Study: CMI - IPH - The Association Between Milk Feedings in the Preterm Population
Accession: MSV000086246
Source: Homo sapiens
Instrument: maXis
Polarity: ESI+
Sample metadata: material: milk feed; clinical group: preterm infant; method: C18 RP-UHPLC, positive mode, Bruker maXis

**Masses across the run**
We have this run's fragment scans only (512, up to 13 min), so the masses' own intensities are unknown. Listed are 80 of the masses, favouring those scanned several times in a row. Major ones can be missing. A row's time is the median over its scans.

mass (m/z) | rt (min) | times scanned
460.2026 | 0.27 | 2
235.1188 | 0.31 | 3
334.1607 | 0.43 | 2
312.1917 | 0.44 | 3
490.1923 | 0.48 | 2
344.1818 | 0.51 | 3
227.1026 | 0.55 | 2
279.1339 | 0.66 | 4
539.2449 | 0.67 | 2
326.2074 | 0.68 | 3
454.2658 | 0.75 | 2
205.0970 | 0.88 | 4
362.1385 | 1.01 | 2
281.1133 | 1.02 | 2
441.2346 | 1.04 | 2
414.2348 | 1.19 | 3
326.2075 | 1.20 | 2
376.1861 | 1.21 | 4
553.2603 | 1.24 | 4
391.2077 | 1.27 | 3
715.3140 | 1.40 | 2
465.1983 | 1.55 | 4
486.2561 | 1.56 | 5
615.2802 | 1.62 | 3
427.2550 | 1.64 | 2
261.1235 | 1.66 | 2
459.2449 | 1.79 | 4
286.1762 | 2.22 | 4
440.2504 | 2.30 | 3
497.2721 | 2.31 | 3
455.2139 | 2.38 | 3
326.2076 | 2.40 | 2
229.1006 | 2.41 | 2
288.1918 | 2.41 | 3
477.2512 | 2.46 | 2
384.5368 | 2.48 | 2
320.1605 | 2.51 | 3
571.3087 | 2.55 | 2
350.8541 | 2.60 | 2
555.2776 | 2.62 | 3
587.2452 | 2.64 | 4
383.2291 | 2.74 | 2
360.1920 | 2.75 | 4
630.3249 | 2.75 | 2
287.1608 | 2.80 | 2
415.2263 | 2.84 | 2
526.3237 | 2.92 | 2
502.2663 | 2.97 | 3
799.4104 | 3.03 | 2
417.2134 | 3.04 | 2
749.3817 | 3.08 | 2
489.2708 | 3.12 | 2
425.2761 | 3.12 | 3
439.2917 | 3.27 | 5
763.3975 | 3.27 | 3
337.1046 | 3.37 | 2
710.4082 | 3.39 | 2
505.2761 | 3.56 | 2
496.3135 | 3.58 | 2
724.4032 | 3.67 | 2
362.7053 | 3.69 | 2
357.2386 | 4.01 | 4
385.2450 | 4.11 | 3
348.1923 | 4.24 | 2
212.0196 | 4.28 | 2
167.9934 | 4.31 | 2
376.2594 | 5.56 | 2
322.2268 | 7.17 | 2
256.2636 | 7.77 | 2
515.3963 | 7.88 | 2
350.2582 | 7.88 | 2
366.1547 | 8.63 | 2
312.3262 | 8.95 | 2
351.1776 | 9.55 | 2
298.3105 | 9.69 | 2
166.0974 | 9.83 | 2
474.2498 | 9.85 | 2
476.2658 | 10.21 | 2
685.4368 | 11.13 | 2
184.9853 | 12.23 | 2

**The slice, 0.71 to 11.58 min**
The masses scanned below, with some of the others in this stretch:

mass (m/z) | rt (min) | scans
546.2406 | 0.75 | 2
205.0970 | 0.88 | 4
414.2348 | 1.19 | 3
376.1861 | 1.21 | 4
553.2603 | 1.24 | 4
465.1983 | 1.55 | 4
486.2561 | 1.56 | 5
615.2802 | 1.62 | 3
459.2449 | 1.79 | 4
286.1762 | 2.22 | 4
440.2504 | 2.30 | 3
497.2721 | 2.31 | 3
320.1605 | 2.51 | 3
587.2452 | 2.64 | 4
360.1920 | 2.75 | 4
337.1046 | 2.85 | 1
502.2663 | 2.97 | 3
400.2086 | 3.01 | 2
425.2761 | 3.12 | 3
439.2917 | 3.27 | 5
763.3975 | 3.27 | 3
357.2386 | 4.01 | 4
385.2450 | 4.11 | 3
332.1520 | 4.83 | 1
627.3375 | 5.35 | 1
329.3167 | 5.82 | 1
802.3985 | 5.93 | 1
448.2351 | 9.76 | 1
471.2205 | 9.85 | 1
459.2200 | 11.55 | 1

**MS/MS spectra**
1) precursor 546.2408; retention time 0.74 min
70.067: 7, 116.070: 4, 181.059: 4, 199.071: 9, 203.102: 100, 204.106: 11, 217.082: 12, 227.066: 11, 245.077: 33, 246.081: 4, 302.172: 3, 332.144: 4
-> C22H36N5O11+; most likely C22H35N5O11 as [M+H]+. No structure assigned. Estimated probability 0.89.
Structure candidates for C22H35N5O11 [M+H]+, most likely first:
- CC(C)C(NC(=O)C(CCC(=O)O)NC(=O)C(N)CC(=O)O)C(=O)N1CCCC1C(=O)NC(CO)C(=O)O (in silico) 13%
- CC(C)C(NC(=O)C(CC(=O)O)NC(=O)C(N)CCC(=O)O)C(=O)N1CCCC1C(=O)NC(CO)C(=O)O (in silico) 4%
- other 83%
Fragment ions:
- 245.077 C9H13N2O6+
- 227.066 C9H11N2O5+
- 217.082 C8H13N2O5+
- 203.102 C8H15N2O4+

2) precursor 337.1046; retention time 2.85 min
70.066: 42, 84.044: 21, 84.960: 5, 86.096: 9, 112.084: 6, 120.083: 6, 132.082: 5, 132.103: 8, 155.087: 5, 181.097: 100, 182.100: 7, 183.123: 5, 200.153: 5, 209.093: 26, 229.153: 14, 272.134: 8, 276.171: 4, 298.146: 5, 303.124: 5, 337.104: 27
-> Small ions: 132.103 C6H14NO2+, 86.096 C5H12N+, 84.044 C4H6NO+. Commonly read as 84.044 (glutamate or glutamine fragment), though other structures fit. No confident formula. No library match.

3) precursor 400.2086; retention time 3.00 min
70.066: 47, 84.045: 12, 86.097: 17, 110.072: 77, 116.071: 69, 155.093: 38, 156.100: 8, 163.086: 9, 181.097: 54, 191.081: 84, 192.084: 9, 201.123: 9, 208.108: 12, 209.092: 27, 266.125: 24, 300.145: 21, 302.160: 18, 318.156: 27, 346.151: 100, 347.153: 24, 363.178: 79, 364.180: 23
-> Small ions: 155.093 C6H11N4O+, 116.071 C5H10NO2+, 110.072 C5H8N3+, 86.097 C5H12N+. Commonly read as 110.072 (histidine immonium), 86.097 (leucine or isoleucine immonium), though other structures fit. No confident formula. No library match.

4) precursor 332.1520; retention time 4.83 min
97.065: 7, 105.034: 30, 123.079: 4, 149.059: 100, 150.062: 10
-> Small ions: 97.065 C6H9O+. Tentative formulas, best first: C17H23N3O2P+, score 0.15. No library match.

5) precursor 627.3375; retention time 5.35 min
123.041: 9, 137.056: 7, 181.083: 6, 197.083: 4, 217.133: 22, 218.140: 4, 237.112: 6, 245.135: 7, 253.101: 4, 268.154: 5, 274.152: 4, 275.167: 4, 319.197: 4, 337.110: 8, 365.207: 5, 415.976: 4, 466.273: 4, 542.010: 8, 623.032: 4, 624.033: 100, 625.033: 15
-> Tentative composition C33H47N4O8+. A better scan would help confirm this. Some main peaks are unassigned, so the spectrum may be mixed.

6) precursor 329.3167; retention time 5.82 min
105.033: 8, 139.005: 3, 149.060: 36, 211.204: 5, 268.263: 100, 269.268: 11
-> C19H41N2O2+; most likely C19H40N2O2 as [M+H]+. No structure assigned.

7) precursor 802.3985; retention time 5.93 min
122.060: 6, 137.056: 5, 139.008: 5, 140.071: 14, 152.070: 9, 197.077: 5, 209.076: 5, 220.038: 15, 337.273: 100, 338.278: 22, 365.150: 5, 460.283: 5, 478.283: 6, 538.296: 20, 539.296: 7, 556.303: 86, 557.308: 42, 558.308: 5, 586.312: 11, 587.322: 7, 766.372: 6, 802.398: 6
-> Small ions: 152.070 C8H10NO2+, 140.071 C7H10NO2+, 122.060 C7H8NO+. No confident formula. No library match.

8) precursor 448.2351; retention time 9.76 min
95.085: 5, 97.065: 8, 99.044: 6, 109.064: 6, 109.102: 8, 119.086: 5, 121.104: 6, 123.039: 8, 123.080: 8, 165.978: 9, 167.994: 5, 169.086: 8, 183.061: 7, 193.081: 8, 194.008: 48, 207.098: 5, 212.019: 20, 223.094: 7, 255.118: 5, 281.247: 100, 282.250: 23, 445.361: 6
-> Small ions: 123.080 C8H11O+, 99.044 C5H7O2+, 97.065 C6H9O+. No confident formula. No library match.

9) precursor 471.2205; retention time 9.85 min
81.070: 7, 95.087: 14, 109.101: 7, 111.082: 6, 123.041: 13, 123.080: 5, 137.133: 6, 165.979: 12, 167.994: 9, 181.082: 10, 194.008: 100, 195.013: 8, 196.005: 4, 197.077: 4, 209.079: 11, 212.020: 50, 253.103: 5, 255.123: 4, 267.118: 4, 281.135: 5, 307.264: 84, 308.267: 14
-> Small ions: 137.133 C10H17+, 81.070 C6H9+. No confident formula. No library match.

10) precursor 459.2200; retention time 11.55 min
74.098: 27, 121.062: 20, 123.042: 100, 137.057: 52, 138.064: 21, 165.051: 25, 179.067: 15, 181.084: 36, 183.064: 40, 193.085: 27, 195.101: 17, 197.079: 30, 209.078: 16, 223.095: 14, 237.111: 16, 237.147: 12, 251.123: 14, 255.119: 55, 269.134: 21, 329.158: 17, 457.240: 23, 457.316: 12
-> No confident formula. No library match.

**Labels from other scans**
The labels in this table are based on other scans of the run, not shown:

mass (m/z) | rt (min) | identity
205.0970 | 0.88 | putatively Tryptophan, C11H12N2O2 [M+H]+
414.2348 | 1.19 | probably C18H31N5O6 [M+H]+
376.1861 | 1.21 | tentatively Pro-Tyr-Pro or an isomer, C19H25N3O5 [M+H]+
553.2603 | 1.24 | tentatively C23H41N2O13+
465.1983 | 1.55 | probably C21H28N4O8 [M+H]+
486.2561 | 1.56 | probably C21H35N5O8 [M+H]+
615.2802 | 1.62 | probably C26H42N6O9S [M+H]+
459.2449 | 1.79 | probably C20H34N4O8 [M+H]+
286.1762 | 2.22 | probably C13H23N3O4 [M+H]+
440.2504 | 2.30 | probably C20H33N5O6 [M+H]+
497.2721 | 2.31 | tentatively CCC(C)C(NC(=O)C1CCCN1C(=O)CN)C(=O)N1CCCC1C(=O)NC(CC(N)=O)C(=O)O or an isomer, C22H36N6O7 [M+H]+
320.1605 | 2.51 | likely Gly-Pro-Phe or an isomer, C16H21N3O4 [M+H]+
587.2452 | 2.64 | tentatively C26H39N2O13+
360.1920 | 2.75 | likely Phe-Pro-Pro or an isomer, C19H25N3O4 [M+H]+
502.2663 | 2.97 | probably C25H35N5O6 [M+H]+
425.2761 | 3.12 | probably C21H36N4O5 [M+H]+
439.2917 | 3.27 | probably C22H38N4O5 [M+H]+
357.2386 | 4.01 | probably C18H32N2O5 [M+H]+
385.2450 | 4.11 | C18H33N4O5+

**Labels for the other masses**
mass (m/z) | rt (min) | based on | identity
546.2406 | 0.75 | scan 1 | probably C22H35N5O11 [M+H]+
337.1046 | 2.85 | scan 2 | no label
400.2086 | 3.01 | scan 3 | no label
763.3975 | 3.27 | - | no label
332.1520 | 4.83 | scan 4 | no label
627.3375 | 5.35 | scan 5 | tentatively C33H47N4O8+ (the spectrum may be mixed)
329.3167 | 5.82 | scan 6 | probably C19H40N2O2 [M+H]+
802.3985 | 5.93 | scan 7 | no label
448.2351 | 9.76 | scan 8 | no label
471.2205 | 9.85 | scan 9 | no label
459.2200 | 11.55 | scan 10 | no label